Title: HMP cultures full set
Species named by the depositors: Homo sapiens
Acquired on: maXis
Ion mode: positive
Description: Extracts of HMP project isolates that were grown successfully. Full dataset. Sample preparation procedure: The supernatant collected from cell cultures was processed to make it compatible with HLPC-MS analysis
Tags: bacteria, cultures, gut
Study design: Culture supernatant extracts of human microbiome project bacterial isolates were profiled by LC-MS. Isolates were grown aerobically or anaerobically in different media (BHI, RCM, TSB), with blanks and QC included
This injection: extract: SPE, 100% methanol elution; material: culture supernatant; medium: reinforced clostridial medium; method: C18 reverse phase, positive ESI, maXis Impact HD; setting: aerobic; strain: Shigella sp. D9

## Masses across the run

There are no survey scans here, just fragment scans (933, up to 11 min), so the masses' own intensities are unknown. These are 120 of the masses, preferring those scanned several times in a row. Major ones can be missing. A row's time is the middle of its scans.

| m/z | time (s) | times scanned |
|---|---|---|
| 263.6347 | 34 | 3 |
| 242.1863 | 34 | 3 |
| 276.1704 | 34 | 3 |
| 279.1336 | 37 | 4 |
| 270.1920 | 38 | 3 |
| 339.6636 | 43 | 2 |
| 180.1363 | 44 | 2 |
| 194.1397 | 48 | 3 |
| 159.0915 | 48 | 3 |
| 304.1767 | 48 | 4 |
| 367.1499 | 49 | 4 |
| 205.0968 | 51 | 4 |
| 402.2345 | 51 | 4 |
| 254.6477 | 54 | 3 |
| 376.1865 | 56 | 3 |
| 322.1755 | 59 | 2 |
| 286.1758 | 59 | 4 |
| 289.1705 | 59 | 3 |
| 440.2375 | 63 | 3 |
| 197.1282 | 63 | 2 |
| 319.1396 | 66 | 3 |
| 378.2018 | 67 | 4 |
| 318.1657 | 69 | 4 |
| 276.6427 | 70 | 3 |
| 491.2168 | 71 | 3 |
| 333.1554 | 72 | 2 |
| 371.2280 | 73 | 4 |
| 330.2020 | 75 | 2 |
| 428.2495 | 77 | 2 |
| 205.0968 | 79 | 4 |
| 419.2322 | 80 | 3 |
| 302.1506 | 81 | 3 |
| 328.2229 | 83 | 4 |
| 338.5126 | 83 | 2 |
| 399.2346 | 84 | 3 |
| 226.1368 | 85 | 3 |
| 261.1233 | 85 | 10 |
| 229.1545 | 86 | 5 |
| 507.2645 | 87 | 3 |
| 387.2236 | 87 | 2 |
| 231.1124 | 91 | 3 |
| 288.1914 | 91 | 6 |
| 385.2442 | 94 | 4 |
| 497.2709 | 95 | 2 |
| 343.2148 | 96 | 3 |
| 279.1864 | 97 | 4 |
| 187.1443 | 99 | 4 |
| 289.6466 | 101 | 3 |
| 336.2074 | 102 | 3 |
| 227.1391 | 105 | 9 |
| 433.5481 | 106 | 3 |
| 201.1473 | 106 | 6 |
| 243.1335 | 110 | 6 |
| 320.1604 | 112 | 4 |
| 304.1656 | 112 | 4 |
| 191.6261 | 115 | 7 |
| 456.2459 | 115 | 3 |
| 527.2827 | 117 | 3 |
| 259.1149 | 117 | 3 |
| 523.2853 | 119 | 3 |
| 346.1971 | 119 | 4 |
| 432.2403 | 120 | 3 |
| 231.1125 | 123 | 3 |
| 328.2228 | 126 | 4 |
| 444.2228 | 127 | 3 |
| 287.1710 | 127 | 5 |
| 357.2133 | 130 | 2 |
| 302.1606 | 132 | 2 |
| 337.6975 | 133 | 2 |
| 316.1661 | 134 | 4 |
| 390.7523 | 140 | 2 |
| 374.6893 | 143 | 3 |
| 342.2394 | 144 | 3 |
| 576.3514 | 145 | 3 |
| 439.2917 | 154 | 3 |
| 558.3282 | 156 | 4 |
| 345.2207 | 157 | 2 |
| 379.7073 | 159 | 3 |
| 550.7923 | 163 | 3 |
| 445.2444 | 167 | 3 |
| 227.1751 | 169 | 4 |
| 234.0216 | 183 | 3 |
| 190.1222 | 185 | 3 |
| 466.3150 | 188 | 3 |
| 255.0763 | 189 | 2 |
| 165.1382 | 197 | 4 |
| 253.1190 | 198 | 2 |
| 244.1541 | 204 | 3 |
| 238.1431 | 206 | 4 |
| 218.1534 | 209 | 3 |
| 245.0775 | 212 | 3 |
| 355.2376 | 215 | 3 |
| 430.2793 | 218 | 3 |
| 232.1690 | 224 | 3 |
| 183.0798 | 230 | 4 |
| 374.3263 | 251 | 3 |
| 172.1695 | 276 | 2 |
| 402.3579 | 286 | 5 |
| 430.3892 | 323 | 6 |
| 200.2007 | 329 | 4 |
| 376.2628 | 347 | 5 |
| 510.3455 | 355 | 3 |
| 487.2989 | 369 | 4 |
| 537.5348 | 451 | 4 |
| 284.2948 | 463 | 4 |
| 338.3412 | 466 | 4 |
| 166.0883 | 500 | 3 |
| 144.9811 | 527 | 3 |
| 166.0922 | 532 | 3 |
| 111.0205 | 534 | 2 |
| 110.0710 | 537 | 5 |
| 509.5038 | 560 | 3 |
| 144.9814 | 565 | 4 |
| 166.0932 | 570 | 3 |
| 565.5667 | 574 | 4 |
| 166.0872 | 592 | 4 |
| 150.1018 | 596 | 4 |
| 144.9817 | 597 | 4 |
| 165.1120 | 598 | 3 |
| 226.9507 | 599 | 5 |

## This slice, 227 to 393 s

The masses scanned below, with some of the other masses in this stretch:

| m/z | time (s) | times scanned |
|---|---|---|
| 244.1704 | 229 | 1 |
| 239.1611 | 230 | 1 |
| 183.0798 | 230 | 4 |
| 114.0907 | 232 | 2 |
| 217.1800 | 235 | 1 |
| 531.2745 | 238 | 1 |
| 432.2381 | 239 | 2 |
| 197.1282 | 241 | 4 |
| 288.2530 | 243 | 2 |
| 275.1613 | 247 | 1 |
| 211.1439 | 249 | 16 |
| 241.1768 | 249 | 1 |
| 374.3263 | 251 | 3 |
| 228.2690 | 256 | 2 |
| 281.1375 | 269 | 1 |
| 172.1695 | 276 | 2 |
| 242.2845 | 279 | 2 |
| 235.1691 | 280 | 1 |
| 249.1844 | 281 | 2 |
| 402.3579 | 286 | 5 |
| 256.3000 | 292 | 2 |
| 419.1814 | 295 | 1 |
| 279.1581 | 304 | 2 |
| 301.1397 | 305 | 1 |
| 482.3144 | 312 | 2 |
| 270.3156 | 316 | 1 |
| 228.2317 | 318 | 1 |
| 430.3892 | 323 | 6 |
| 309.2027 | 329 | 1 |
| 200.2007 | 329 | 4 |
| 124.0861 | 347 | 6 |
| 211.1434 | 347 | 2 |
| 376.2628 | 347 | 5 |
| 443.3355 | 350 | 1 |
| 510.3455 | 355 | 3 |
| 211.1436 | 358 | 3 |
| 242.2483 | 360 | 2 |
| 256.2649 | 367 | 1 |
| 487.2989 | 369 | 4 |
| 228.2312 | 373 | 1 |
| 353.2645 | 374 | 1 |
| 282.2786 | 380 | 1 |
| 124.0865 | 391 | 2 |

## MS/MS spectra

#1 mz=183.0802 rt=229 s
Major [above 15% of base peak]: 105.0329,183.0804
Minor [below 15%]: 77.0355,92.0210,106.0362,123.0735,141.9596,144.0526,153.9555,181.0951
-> Neutral losses: C6H6 to 105.0329. [M+H]+ of C13H10O, probably Benzophenone, O=C(c1ccccc1)c1ccccc1. Likely class: Benzene and substituted derivatives. This scan alone may not settle the call.
Chance of each structure for C13H10O [M+H]+: Benzophenone, O=C(c1ccccc1)c1ccccc1 0.86; none of these 0.14

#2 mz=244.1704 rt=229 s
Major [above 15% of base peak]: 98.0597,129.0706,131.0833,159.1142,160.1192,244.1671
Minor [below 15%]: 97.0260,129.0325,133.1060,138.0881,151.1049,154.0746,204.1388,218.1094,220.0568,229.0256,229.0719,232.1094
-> Fragments: 129.0325 C9H5O+, 98.0597 C5H8NO+. Likely formula C16H21NO ([M+H]+, ion C16H22NO+).
Chance of each structure for C16H21NO [M+H]+: 1-(dimethylamino)-5-(4-methylphenyl)hepta-1,6-dien-3-one, C=CC(CC(=O)C=CN(C)C)c1ccc(C)cc1 0.14; CC(C)c1ccc(C=CC(=O)C=CN(C)C)cc1 0.05; none of these 0.81

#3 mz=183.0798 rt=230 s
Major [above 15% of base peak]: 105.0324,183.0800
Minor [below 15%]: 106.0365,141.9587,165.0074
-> Neutral losses: C6H6 to 105.0324. Likely formula C13H10O ([M+H]+, ion C13H11O+). This scan alone may not settle the call.
Chance of each structure for C13H10O [M+H]+: Benzophenone, O=C(c1ccccc1)c1ccccc1 0.20; none of these 0.80

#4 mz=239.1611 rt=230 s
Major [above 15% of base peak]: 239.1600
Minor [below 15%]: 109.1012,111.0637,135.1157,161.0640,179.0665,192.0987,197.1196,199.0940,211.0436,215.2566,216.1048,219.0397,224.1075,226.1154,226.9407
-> Best ion formula, uncertain: C12H24NaO3+. Another ion of the same compound would help confirm this.

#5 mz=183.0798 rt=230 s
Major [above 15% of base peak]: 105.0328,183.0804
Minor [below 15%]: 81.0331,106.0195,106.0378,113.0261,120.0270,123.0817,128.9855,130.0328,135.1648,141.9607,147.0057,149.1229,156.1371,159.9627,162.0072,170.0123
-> Neutral losses: C6H6 to 105.0328. Fragments: 105.0328 C7H5O+, 81.0331 C5H5O+. Tentatively Benzophenone, O=C(c1ccccc1)c1ccccc1 (C13H10O, [M+H]+). Likely class: Benzene and substituted derivatives.
Chance of each structure for C13H10O [M+H]+: Benzophenone, O=C(c1ccccc1)c1ccccc1 0.58; none of these 0.42

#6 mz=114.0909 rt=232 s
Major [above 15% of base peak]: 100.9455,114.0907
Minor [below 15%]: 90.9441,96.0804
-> Neutral losses: H2O to 96.0804. Composition C6H12NO+; not identified further. May be an in-source fragment.

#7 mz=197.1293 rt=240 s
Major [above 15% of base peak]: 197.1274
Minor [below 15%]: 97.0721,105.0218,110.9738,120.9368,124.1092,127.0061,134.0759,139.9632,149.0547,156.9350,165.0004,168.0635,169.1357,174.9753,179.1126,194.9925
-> Best ion formula, uncertain: C10H17N2O2+. This scan alone may not settle the call.

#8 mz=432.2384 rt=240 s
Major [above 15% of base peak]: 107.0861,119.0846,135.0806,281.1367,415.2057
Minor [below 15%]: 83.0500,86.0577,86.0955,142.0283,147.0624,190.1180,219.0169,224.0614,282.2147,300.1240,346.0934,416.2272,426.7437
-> Assigned ions: 281.1367 C15H21O5+, 135.0806 C9H11O+, 119.0846 C9H11+, 107.0861 C8H11+, 86.0955 C5H12N+. Best ion formula, uncertain: C24H34NO6+.

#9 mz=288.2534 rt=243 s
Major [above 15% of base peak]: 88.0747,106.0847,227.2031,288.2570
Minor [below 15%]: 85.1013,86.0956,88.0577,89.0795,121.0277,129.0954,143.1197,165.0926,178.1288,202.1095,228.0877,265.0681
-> Tentatively Lauryl diethanolamide, CCCCCCCCCCCC(=O)N(CCO)CCO or a related isomer (C16H33NO3, [M+H]+). This scan alone may not settle the call.

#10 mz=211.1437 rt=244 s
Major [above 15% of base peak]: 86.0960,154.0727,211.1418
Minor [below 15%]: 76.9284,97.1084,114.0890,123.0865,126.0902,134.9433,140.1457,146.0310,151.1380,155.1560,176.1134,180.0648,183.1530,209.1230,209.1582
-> Assigned ions: 126.0902 C7H12NO+, 86.0960 C5H12N+. Tentatively Cyclo(proline-leucine), CC(C)CC1NC(=O)C2CCCN2C1=O or a related isomer (C11H18N2O2, [M+H]+).

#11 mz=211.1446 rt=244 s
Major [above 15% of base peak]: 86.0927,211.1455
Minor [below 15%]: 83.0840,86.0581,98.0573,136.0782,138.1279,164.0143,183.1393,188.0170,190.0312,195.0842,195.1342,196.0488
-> Small ions: 138.1279 C9H16N+, 83.0840 C6H11+. No formula scored well. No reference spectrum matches.

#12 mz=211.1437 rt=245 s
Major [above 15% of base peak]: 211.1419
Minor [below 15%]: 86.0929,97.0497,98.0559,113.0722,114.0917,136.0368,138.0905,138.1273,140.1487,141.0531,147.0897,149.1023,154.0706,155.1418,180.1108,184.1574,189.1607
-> Fragments: 155.1418 C10H19O+, 147.0897 C9H11N2+, 138.1273 C9H16N+, 138.0905 C8H12NO+, 114.0917 C6H12NO+. Tentatively Cyclo(proline-leucine), CC(C)CC1NC(=O)C2CCCN2C1=O or a related isomer (C11H18N2O2, [M+H]+).

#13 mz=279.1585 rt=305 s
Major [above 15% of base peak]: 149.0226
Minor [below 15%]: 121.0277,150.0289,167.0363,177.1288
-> Peaks explained: 149.0226 C8H5O3+, 121.0277 C7H5O2+. Likely formula C16H22O4 ([M+H]+, ion C16H23O4+). Likely class: Benzene and substituted derivatives.
Chance of each structure for C16H22O4 [M+H]+: Diisobutyl phthalate, CC(C)COC(=O)c1ccccc1C(=O)OCC(C)C 0.13; Octyl hydrogen phthalate, CCCCCCCCOC(=O)c1ccccc1C(=O)O 0.09; Dibutyl phthalate, CCCCOC(=O)c1ccccc1C(=O)OCCCC 0.04; none of these 0.74

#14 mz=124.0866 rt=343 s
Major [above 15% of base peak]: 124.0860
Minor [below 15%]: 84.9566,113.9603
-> Likely formula C6H9N3 ([M+H]+, ion C6H10N3+).

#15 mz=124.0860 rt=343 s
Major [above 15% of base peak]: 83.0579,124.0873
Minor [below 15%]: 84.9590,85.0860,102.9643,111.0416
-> Composition C6H10N3+; not identified further. This scan alone may not settle the call.

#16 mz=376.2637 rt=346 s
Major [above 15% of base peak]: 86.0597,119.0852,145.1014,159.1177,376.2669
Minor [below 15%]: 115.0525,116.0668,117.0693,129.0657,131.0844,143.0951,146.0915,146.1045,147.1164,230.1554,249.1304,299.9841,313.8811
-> Likely formula C26H33NO ([M+H]+, ion C26H34NO+). This scan alone may not settle the call.

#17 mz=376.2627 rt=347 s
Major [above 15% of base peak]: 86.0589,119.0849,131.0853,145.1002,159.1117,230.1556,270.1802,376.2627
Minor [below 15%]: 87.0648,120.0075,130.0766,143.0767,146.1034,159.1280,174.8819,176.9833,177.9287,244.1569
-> Likely formula C26H33NO ([M+H]+, ion C26H34NO+). This scan alone may not settle the call.

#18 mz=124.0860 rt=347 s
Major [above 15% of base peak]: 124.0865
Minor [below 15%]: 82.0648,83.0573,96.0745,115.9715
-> Best ion formula, uncertain: C6H10N3+. This scan alone may not settle the call.

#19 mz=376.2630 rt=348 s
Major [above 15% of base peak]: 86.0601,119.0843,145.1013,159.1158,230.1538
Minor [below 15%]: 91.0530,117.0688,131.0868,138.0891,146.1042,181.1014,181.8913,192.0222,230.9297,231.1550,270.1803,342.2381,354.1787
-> Assigned ions: 159.1158 C12H15+, 145.1013 C11H13+, 119.0843 C9H11+, 86.0601 C4H8NO+. Best ion formula, uncertain: C26H34NO+.

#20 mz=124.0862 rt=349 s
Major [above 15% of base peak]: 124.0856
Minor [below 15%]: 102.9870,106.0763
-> Best ion formula, uncertain: C6H10N3+. This scan alone may not settle the call.

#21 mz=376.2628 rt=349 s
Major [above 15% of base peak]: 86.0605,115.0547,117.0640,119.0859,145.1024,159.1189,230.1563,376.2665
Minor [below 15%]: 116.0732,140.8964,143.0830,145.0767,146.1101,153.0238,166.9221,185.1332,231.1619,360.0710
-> Small ions: 119.0859 C9H11+, 115.0547 C9H7+, 86.0605 C4H8NO+. No formula scored well. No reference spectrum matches.

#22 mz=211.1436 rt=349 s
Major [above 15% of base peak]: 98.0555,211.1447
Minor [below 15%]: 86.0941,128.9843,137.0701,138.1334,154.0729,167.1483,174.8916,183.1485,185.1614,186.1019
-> Neutral losses: CO to 183.1485. Assigned ions: 183.1485 C10H19N2O+, 137.0701 C7H9N2O+. Likely formula C11H18N2O2 ([M+H]+, ion C11H19N2O2+).

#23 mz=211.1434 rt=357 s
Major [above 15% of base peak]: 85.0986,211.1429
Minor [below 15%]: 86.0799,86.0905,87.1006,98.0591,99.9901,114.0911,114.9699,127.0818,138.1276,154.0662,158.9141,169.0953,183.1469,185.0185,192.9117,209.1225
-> Neutral losses: CO to 183.1469, C3H6 to 169.0953. Peaks explained: 183.1469 C10H19N2O+, 138.1276 C9H16N+, 114.0911 C6H12NO+, 98.0591 C5H8NO+. Best ion formula, uncertain: C11H19N2O2+.

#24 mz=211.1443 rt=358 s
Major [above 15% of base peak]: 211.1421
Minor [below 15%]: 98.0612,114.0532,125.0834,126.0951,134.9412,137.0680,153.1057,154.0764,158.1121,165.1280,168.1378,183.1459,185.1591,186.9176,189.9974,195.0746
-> Neutral losses: HNCO to 168.1378. Fragments: 168.1378 C10H18NO+, 114.0532 C5H8NO2+. Likely formula C11H18N2O2 ([M+H]+, ion C11H19N2O2+).

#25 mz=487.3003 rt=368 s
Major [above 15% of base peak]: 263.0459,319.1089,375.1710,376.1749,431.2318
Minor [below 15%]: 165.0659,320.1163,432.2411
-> Assigned ions: 431.2318 C25H36O4P+, 375.1710 C21H28O4P+, 319.1089 C17H20O4P+, 165.0659 C6H14O3P+. Tentatively CC(C)(C)c1cc2c(c(C(C)(C)C)c1)OP(=O)(O)Oc1c(cc(C(C)(C)C)cc1C(C)(C)C)C2 (C29H43O4P, [M+H]+). Likely class: Organic phosphoric acids and derivatives.
Chance of each structure for C29H43O4P [M+H]+: CC(C)(C)c1cc2c(c(C(C)(C)C)c1)OP(=O)(O)Oc1c(cc(C(C)(C)C)cc1C(C)(C)C)C2 0.51; CC(C)(C)c1ccc2c(C(C)(C)C)c1Cc1c(C(C)(C)C)ccc(c1C(C)(C)C)OP(=O)(O)O2 0.04; COP1(=O)Oc2c(cc(C(C)(C)C)cc2C(C)(C)C)-c2cc(C(C)(C)C)cc(C(C)(C)C)c2O1 0.04; CC(C)(C)c1cc2c(c(C(C)(C)C)c1)Cc1c(cc(C(C)(C)C)cc1C(C)(C)C)OP(=O)(O)O2 0.04; none of these 0.37

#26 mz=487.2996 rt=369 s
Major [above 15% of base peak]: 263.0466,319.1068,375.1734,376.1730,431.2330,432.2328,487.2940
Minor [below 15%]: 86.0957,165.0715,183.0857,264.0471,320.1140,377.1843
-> Neutral losses: C4H8 to 431.2330. Likely formula C29H43O4P ([M+H]+, ion C29H44O4P+). This scan alone may not settle the call.
Chance of each structure for C29H43O4P [M+H]+: CC(C)(C)c1cc2c(c(C(C)(C)C)c1)OP(=O)(O)Oc1c(cc(C(C)(C)C)cc1C(C)(C)C)C2 0.31; C=CC(C)(C)c1ccc(OP(=O)(O)Oc2ccc(C(C)(C)C)cc2C(C)(C)C)c(C(C)(C)C)c1 0.03; none of these 0.66

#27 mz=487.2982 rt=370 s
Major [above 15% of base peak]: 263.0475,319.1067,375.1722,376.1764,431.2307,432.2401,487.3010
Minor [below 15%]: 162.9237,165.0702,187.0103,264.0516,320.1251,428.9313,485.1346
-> Peaks explained: 431.2307 C25H36O4P+, 375.1722 C21H28O4P+. Tentatively CC(C)(C)c1cc2c(c(C(C)(C)C)c1)OP(=O)(O)Oc1c(cc(C(C)(C)C)cc1C(C)(C)C)C2 (C29H43O4P, [M+H]+). Likely class: Organic phosphoric acids and derivatives.
Chance of each structure for C29H43O4P [M+H]+: CC(C)(C)c1cc2c(c(C(C)(C)C)c1)OP(=O)(O)Oc1c(cc(C(C)(C)C)cc1C(C)(C)C)C2 0.53; COP1(=O)Oc2c(cc(C(C)(C)C)cc2C(C)(C)C)-c2cc(C(C)(C)C)cc(C(C)(C)C)c2O1 0.03; CC(C)(C)c1cc(C(C)(C)C)c2cc1Cc1cc(c(C(C)(C)C)cc1C(C)(C)C)OP(=O)(O)O2 0.03; none of these 0.41

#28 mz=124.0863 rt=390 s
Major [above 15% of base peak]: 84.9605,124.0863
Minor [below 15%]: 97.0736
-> Composition C6H10N3+; not identified further. This scan alone may not settle the call.

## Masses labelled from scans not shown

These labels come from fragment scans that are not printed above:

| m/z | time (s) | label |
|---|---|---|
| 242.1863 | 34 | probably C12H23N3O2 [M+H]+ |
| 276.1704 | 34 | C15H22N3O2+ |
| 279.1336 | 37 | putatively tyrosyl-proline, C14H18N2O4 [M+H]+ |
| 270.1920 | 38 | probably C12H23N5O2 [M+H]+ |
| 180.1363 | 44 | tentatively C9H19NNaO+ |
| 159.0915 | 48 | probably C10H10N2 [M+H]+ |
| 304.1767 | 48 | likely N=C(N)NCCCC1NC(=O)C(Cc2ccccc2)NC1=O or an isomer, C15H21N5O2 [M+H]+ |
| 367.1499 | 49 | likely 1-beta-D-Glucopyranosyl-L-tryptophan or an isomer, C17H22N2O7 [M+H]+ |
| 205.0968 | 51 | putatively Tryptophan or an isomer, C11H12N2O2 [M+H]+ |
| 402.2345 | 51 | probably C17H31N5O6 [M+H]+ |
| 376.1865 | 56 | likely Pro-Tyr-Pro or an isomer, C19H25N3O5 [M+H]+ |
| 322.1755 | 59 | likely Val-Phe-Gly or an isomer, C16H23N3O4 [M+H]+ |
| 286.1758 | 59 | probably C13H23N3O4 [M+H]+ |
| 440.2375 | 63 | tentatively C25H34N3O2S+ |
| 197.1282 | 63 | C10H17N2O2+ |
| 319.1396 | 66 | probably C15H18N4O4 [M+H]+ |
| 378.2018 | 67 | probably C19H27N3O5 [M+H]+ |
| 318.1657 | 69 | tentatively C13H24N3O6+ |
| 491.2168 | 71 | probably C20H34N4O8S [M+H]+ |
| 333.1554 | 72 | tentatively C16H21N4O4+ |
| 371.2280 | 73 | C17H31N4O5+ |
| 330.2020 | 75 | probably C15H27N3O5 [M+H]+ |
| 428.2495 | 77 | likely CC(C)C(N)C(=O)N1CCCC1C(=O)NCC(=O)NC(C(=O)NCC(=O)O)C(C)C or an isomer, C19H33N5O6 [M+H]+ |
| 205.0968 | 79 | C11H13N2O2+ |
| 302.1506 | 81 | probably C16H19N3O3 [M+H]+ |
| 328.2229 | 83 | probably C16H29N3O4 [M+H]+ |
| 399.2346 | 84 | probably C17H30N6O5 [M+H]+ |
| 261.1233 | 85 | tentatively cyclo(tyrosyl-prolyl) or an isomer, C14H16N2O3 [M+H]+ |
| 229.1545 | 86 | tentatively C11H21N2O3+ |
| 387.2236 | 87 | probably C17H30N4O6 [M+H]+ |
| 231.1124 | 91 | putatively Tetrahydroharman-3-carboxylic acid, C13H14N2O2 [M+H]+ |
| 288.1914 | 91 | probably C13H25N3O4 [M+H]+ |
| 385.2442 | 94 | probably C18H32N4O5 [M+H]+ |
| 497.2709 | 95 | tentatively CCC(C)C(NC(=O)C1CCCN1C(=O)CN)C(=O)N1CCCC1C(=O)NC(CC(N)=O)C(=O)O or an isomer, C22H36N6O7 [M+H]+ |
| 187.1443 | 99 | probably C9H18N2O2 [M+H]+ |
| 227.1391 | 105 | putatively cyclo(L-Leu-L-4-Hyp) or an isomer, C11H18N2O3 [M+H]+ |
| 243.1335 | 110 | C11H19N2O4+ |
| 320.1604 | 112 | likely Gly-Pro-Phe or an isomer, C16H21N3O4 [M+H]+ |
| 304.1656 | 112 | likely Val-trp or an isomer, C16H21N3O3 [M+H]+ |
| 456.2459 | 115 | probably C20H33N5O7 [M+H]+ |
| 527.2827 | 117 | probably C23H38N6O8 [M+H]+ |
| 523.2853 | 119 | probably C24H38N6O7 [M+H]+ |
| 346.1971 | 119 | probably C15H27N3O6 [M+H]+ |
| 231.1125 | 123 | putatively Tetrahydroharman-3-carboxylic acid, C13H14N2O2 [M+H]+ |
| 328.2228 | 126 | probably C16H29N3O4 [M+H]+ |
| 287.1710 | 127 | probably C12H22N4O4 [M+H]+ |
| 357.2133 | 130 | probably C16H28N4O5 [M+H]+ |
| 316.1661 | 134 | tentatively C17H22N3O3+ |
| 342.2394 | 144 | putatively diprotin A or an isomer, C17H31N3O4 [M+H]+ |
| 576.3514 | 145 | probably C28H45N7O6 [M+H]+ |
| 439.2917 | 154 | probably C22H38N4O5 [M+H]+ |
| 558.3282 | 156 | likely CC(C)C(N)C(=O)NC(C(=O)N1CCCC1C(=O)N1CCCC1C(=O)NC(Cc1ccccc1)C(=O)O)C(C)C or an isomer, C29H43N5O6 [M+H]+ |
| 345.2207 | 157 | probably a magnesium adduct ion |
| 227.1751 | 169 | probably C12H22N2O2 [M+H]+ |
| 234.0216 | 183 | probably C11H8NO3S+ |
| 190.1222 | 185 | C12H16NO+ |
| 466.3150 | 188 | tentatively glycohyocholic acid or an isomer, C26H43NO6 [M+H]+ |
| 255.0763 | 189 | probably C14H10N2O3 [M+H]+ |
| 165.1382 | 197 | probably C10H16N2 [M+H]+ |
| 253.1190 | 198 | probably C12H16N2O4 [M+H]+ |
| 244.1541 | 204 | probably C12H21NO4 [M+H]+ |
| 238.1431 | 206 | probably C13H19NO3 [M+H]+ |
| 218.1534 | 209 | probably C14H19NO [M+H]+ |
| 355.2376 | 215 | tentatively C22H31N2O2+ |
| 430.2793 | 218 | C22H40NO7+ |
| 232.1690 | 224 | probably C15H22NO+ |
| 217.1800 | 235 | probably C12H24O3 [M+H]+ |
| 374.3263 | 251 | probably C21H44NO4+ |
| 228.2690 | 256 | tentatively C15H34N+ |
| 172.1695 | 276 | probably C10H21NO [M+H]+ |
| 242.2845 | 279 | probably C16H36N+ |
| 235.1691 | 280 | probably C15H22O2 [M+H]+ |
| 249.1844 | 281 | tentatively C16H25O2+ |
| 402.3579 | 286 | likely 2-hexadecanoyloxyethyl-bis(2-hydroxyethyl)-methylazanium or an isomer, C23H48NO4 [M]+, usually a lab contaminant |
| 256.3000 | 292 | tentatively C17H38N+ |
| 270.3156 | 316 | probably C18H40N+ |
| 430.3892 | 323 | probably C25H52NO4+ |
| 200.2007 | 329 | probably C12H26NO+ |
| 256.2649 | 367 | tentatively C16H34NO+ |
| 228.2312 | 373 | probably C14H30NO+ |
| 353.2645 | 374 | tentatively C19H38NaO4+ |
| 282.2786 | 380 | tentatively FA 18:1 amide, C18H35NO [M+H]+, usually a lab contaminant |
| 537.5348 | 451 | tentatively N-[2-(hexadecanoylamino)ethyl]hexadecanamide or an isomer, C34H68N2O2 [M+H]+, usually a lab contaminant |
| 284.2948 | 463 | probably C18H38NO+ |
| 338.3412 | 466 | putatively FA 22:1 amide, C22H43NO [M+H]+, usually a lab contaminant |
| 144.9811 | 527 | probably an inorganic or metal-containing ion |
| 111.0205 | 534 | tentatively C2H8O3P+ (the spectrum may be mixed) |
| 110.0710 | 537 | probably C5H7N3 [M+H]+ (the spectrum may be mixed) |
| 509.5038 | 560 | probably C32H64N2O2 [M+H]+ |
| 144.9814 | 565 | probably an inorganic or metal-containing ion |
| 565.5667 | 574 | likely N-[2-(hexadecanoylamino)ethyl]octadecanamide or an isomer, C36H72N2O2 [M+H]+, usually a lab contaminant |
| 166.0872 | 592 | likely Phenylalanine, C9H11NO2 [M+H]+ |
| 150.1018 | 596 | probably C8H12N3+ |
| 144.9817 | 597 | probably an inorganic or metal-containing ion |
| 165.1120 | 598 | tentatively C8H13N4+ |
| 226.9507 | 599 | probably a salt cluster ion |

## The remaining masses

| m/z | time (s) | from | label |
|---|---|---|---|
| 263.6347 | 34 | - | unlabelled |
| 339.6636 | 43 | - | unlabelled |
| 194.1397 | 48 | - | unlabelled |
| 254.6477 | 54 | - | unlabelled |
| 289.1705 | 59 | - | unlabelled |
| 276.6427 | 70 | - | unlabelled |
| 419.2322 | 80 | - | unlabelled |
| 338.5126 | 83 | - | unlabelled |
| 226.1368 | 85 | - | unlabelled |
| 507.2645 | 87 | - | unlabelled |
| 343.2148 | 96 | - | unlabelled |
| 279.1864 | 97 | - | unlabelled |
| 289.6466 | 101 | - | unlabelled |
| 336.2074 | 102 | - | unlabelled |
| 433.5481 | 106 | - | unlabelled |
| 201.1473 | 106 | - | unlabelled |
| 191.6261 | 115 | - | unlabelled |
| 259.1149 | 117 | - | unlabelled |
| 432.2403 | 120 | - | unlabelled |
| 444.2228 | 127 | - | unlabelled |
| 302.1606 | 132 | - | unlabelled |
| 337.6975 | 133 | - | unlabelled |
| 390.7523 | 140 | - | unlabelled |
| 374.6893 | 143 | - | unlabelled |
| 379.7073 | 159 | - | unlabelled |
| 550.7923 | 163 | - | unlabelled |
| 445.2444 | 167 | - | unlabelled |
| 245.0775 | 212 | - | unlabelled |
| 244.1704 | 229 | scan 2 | probably C16H21NO [M+H]+ |
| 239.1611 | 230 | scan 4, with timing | probably [M+Na]+ of the molecule that gives 217.1800 (C12H24O3) |
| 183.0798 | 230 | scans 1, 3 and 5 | likely Benzophenone, C13H10O [M+H]+, usually a lab contaminant |
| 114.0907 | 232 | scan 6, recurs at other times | probably C6H12NO+ (perhaps background, or a peak's tail) |
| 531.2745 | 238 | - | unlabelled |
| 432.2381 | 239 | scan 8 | tentatively C24H34NO6+ |
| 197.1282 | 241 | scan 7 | tentatively C10H17N2O2+ |
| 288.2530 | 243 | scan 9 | tentatively Lauryl diethanolamide or an isomer, C16H33NO3 [M+H]+, usually a lab contaminant |
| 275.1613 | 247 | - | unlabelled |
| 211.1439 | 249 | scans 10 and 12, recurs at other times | tentatively Cyclo(proline-leucine) or an isomer, C11H18N2O2 [M+H]+ (perhaps background, or a peak's tail) |
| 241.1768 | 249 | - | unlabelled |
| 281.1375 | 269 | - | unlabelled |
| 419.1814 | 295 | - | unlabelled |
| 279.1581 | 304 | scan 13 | probably C16H22O4 [M+H]+ |
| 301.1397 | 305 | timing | probably [M+Na]+ of the molecule that gives 279.1581 (C16H22O4) |
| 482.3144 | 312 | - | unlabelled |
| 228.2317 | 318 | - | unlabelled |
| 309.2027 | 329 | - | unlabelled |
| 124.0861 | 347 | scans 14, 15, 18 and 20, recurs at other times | probably C6H9N3 [M+H]+ (perhaps background, or a peak's tail) |
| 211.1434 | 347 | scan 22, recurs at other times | probably C11H18N2O2 [M+H]+ (perhaps background, or a peak's tail) |
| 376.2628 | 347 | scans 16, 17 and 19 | probably C26H33NO [M+H]+ |
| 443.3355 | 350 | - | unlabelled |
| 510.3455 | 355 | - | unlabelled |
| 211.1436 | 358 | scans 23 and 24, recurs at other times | probably C11H18N2O2 [M+H]+ (perhaps background, or a peak's tail) |
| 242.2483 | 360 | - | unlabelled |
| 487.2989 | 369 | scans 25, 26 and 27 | tentatively CC(C)(C)c1cc2c(c(C(C)(C)C)c1)OP(=O)(O)Oc1c(cc(C(C)(C)C)cc1C(C)(C)C)C2, C29H43O4P [M+H]+, usually a lab contaminant |
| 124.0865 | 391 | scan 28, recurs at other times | probably C6H10N3+ (perhaps background, or a peak's tail) |
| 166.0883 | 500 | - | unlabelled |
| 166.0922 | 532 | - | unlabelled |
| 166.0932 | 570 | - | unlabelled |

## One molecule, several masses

- At 235 s, 2 masses probably come from one molecule, C12H24O3: 217.1800 [M+H]+ and 239.1611 [M+Na]+.
- At 304 s, 2 masses probably come from one molecule, C16H22O4: 279.1581 [M+H]+ and 301.1397 [M+Na]+.